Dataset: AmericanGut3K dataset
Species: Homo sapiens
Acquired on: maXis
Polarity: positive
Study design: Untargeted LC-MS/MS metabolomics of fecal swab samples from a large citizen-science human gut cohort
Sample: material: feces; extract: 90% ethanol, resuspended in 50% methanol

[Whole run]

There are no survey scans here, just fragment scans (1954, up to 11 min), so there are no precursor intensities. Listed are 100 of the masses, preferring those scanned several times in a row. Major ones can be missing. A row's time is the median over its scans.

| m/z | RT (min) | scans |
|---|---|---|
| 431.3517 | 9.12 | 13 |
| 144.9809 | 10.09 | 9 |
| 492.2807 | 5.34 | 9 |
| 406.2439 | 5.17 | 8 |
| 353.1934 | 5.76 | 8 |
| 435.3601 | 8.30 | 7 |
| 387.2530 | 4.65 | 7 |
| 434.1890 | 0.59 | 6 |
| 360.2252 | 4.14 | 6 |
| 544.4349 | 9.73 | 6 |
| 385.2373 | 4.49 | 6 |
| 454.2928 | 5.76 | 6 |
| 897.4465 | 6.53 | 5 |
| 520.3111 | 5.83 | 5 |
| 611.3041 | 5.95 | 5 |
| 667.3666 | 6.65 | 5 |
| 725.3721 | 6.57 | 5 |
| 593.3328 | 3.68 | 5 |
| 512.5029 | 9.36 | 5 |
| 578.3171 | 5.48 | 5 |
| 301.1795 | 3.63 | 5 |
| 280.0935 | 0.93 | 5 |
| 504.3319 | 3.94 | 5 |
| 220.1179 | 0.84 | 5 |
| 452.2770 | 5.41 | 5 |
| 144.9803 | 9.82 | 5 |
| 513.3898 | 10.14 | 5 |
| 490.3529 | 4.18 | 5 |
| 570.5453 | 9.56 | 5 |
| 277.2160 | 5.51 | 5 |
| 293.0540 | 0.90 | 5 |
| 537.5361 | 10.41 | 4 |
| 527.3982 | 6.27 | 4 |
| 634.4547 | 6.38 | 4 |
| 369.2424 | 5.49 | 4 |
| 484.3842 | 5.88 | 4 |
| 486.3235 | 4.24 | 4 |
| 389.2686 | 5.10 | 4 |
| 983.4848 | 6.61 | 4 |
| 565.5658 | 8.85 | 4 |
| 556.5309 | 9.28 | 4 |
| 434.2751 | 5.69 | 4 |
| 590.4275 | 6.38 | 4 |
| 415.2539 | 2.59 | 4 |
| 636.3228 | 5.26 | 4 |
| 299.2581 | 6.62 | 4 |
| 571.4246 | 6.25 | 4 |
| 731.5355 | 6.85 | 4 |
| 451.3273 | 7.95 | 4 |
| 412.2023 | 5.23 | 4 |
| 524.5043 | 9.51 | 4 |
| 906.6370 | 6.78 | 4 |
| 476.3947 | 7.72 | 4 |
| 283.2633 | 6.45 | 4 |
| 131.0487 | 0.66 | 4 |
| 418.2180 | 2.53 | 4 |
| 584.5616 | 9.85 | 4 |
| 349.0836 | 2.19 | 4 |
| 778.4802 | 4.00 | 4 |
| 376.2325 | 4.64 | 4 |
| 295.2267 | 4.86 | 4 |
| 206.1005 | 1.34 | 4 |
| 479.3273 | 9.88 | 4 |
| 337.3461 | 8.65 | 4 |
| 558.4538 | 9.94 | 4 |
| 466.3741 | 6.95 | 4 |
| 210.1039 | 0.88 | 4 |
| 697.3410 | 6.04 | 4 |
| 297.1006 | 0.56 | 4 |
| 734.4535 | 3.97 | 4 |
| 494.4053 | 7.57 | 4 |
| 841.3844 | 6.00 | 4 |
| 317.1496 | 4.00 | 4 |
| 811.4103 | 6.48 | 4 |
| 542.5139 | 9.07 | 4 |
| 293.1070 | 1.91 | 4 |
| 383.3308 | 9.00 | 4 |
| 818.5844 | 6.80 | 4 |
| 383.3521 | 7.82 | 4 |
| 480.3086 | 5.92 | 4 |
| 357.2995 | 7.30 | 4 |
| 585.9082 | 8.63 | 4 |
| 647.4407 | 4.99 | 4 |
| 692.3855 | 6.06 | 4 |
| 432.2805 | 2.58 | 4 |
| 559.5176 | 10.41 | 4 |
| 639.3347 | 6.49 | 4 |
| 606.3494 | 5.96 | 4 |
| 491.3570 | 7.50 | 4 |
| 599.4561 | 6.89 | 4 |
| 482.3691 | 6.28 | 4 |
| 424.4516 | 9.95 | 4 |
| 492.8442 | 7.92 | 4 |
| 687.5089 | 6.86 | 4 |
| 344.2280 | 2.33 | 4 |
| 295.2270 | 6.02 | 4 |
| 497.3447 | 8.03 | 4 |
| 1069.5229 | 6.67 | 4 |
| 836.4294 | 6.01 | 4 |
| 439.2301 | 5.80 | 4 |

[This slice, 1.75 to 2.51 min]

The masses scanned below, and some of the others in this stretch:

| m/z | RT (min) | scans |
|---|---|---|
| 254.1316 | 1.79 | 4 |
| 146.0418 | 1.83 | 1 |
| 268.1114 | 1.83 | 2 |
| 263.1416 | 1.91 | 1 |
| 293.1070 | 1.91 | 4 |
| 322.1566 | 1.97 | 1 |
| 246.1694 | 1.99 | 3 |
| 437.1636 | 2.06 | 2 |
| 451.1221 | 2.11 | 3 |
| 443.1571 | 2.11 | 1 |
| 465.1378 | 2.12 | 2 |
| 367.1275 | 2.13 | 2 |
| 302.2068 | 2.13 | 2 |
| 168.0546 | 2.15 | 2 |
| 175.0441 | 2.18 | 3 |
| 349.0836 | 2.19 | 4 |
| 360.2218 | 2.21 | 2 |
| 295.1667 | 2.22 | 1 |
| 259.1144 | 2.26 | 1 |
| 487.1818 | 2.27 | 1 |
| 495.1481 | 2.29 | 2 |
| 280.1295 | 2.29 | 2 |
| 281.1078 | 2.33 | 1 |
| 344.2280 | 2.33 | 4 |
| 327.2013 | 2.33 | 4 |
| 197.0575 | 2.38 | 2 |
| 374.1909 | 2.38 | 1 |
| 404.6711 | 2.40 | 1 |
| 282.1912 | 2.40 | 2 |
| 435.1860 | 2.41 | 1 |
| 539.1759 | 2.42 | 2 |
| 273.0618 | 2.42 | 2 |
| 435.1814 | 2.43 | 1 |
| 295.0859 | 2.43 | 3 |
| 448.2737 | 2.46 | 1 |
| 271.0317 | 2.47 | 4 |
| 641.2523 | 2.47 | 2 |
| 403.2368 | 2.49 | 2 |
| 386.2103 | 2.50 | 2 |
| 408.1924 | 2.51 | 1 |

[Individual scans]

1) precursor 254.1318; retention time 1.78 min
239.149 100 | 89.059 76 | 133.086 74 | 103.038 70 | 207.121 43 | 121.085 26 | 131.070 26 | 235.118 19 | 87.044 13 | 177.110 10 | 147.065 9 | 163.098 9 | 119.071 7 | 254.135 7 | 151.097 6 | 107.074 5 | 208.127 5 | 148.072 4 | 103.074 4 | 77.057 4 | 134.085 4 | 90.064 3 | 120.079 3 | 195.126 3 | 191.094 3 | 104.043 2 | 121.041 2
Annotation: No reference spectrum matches. No formula scored well.

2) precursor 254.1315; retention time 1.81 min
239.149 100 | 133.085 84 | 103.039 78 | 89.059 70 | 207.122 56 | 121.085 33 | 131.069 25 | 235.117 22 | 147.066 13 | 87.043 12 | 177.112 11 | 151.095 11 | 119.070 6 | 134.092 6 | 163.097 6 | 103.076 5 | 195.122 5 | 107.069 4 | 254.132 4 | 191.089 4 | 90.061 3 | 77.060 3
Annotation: Probably not a sample metabolite as such: magnesium adduct ion, MgC8H21N3O3Na+.

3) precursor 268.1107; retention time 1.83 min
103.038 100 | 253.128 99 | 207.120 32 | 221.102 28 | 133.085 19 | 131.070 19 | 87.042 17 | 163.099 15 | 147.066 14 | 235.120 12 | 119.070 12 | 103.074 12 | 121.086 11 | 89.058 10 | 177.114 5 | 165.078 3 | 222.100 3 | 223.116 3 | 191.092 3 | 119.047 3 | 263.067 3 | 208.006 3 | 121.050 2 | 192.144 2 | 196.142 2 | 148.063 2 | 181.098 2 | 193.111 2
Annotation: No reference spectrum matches. No formula scored well.

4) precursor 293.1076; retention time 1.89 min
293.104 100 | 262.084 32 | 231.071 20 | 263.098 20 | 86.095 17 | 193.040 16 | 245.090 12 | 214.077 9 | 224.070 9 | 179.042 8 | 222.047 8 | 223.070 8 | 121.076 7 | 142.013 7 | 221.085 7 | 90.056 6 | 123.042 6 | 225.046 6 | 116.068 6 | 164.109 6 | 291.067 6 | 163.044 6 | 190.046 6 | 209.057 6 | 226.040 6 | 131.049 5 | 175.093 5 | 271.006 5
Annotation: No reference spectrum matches. No formula scored well. Fragments with one fitting formula: 142.013 C5H4NO4+, 121.076 C7H9N2+, 86.095 C5H12N+. Possible markers: 86.095 (leucine or isoleucine immonium).

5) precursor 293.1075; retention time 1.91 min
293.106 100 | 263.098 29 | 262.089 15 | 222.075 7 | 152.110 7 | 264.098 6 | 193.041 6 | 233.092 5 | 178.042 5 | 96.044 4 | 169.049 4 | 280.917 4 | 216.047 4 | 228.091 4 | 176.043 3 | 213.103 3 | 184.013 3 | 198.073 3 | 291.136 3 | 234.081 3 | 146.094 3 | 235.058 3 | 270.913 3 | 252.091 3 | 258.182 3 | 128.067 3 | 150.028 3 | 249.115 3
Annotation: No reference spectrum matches. No formula scored well. Neutral losses: CH2O to 263.098.

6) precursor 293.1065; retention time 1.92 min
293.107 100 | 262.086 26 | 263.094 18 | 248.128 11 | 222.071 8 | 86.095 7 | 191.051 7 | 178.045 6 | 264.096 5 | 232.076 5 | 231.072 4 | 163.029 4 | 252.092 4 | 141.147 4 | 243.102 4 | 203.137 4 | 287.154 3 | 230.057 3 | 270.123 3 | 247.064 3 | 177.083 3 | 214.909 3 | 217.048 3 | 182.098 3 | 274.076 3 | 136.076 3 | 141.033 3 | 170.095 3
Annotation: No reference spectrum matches. No formula scored well. Neutral losses: CH2O to 263.094, C2H6O to 247.064. Fragments with one fitting formula: 170.095 C12H12N+, 136.076 C8H10NO+.

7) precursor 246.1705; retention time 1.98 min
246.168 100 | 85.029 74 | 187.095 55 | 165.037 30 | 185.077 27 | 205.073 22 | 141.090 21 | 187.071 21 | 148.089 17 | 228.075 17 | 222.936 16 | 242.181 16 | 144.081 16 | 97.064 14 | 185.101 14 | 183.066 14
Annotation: Ion formula C12H24NO4+; adduct and structure open.

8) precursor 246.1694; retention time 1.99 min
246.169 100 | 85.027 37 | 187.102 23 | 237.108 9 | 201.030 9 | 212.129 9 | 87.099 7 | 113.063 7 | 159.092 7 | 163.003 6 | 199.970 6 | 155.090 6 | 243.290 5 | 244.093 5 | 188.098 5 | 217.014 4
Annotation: Best ion formula, uncertain: C12H24NO4+.

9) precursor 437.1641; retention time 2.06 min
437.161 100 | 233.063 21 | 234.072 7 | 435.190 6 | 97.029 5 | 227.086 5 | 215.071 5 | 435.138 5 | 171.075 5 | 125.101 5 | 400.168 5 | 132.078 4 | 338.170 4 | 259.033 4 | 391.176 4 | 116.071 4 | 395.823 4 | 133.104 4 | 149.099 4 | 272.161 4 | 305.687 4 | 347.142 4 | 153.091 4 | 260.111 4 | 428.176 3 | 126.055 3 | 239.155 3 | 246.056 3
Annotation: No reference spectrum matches. No formula scored well. Fragments with one fitting formula: 126.055 C6H8NO2+, 116.071 C5H10NO2+, 97.029 C5H5O2+.

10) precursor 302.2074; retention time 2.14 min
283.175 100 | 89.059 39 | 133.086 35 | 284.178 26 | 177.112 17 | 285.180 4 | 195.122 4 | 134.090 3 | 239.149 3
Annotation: Probably not a sample metabolite as such: magnesium adduct ion, MgC16H31O2Na+.

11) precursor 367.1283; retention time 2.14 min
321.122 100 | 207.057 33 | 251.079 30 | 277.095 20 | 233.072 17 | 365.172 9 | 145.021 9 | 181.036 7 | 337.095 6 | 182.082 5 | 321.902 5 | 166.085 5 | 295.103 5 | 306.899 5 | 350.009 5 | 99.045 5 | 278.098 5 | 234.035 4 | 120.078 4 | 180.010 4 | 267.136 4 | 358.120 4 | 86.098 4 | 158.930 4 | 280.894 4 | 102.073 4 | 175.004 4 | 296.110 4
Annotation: Likely formula C20H18N2O5 ([M+H]+, ion C20H19N2O5+).
Annotated peaks: m/z 99.045 C5H7O2+ | m/z 166.085 C9H12NO2+ | m/z 182.082 C9H12NO3+ | m/z 251.079 C12H13NO5+• | m/z 267.136 C18H19O2+ | m/z 277.095 C14H15NO5+• | m/z 321.122 C19H17N2O3+

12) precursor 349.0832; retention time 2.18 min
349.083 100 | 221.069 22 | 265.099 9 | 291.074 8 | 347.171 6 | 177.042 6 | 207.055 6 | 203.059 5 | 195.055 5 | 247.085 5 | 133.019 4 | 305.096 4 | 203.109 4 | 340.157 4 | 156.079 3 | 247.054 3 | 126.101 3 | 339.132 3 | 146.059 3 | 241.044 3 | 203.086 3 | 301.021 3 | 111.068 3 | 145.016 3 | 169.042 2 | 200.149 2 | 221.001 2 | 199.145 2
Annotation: Likely Tacapenem, CC(O)C1C(=O)N2C(C(=O)O)=C(SC3CNC(=O)C3)C(C)C12 (C14H18N2O5S, [M+Na]+).
Annotated peaks: m/z 146.059 C9H8NO+ | m/z 156.079 C9H11NNa+ | m/z 169.042 C7H9N2OS+ | m/z 203.086 C11H16NaS+ | m/z 221.001 C9H5N2O3S+ | m/z 241.044 C13H9N2OS+ | m/z 247.054 C12H11N2O2S+ | m/z 265.099 C13H17N2O2S+ | m/z 349.083 precursor
Ranked candidates for C14H18N2O5S [M+Na]+: Tacapenem, CC(O)C1C(=O)N2C(C(=O)O)=C(SC3CNC(=O)C3)C(C)C12, p=71% | something else, p=29%

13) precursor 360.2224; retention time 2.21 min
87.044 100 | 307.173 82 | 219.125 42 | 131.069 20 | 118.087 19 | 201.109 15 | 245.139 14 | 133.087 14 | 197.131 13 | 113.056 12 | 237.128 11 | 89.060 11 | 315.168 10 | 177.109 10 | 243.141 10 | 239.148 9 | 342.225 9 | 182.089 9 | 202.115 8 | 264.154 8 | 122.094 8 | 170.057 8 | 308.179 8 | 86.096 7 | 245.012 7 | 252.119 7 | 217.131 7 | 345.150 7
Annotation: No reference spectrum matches. No formula scored well. Fragments with one fitting formula: 118.087 C5H12NO2+, 89.060 C4H9O2+, 87.044 C4H7O2+, 86.096 C5H12N+.

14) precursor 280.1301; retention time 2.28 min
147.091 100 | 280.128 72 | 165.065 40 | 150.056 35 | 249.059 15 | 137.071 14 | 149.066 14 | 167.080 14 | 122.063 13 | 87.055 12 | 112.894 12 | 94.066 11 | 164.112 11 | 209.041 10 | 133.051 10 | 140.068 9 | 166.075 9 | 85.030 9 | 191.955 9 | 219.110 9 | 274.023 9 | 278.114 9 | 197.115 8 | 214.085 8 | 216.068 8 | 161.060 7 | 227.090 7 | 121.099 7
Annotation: Best ion formula, uncertain: C13H18N3O4+. This scan alone may not settle the call.
Annotated peaks: m/z 87.055 C3H7N2O+ | m/z 137.071 C7H9N2O+ | m/z 147.091 C9H11N2+ | m/z 165.065 C8H9N2O2+ | m/z 280.128 precursor
Ranked candidates for C13H17N3O4 [M+H]+: Cc1ncc(CO)c(C=NN2CCCC2C(=O)O)c1O (in silico), p=10% | something else, p=90%

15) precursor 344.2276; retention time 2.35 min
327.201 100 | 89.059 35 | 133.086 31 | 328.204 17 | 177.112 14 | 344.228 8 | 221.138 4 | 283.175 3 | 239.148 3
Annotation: [M+NH4]+ of C14H30O8: heptaethylene glycol, OCCOCCOCCOCCOCCOCCOCCO. Class: Organooxygen compounds.
Annotated peaks: m/z 89.059 C4H9O2+ | m/z 327.201 C14H31O8+ | m/z 344.228 precursor
Ranked candidates for C14H30O8 [M+NH4]+: heptaethylene glycol, OCCOCCOCCOCCOCCOCCOCCO, p=97% | something else, p=3%

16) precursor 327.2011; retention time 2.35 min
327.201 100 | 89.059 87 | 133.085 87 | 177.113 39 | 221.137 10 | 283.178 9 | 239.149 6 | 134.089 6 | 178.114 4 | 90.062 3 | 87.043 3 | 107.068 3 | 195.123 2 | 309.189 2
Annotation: Comes out with scan 15, and together they fit one molecule, C14H30O8, as [M+NH4]+ there and [M+H]+ here. The ion is then C14H31O8+.
Annotated peaks: m/z 89.059 C4H9O2+ | m/z 221.137 C10H21O5+ | m/z 239.149 C10H23O6+ | m/z 327.201 precursor

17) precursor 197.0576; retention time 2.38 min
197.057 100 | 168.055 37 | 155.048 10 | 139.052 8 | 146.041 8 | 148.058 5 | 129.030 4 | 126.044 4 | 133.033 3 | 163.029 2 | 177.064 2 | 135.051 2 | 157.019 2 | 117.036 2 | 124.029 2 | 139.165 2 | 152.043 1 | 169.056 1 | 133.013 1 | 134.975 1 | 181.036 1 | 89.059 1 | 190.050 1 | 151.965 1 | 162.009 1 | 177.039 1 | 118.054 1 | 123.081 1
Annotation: Best ion formula, uncertain: C11H10NaO2+. Another ion of the same compound would help confirm this.
Annotated peaks: m/z 129.030 C7H6NaO+ | m/z 155.048 C11H7O+ | m/z 168.055 C10H9NaO+• | m/z 197.057 precursor

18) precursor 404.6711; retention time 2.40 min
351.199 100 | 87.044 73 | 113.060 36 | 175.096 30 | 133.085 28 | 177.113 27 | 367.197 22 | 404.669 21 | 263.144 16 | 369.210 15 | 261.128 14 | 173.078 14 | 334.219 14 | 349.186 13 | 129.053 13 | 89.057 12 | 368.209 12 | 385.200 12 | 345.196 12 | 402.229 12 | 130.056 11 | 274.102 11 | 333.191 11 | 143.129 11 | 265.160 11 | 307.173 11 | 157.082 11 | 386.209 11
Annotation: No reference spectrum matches. No formula scored well. Fragments with one fitting formula: 113.060 C6H9O2+, 87.044 C4H7O2+.

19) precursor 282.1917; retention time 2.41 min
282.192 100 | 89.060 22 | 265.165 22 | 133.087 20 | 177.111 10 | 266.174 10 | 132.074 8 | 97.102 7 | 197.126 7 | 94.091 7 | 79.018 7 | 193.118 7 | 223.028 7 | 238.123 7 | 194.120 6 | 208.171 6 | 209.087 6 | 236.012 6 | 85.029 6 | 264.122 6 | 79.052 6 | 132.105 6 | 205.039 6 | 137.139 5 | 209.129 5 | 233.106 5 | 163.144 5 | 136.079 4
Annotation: Ion formula C12H28NO6+; adduct and structure open. This scan alone may not settle the call.

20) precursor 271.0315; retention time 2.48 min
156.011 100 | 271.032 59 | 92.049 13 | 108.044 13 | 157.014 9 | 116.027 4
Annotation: Putatively sulfamethizole (C9H10N4O2S2, [M+H]+): Cc1nnc(NS(=O)(=O)c2ccc(N)cc2)s1. Belongs to Benzenoids / Benzene and substituted derivatives.
Annotated peaks: m/z 92.049 C6H6N+ | m/z 108.044 C6H6NO+ | m/z 116.027 C3H6N3S+ | m/z 156.011 C6H6NO2S+ | m/z 271.032 precursor

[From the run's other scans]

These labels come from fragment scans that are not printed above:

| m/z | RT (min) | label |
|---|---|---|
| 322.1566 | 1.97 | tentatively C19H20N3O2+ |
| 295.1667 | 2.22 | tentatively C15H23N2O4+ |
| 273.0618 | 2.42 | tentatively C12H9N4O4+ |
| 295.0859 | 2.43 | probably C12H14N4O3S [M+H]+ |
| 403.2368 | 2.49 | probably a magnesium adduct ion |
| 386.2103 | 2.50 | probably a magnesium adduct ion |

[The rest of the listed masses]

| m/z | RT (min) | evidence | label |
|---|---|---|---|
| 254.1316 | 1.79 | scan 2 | probably a magnesium adduct ion |
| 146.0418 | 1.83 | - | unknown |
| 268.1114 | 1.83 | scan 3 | unknown |
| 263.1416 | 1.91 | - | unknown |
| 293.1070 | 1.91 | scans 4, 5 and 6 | unknown |
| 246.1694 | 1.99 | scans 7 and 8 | probably C12H24NO4+ |
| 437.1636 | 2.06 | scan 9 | unknown |
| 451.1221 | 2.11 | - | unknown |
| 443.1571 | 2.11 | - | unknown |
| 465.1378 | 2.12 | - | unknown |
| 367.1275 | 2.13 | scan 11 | probably C20H18N2O5 [M+H]+ |
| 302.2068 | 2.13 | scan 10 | probably a magnesium adduct ion |
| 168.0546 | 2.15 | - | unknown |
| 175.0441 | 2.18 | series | probably an ethoxylated polymer, one of a series with steps of C2H4O |
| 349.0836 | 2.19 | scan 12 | likely Tacapenem, C14H18N2O5S [M+Na]+ |
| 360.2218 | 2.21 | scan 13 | unknown |
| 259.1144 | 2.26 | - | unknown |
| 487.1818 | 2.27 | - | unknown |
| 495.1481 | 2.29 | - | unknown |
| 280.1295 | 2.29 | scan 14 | tentatively C13H18N3O4+ |
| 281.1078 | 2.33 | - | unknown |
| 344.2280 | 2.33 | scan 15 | heptaethylene glycol, C14H30O8 [M+NH4]+, usually a lab contaminant |
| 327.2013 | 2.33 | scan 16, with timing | probably [M+H]+ of the molecule that gives 344.2280 (heptaethylene glycol), usually a lab contaminant |
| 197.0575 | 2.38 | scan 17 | tentatively C11H10NaO2+, in a PEG-type series, so probably a contaminant |
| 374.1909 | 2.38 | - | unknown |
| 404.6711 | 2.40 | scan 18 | unknown |
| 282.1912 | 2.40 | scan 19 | probably C12H28NO6+ |
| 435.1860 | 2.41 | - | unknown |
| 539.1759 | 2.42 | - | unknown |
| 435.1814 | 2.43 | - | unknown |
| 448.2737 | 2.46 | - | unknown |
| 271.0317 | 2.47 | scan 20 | putatively sulfamethizole, C9H10N4O2S2 [M+H]+, often an added standard |
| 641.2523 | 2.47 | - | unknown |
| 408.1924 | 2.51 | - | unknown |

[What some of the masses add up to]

- At 2.33 min, 2 masses probably come from one molecule, heptaethylene glycol (C14H30O8), usually a lab contaminant: 344.2280 [M+NH4]+ and 327.2013 [M+H]+.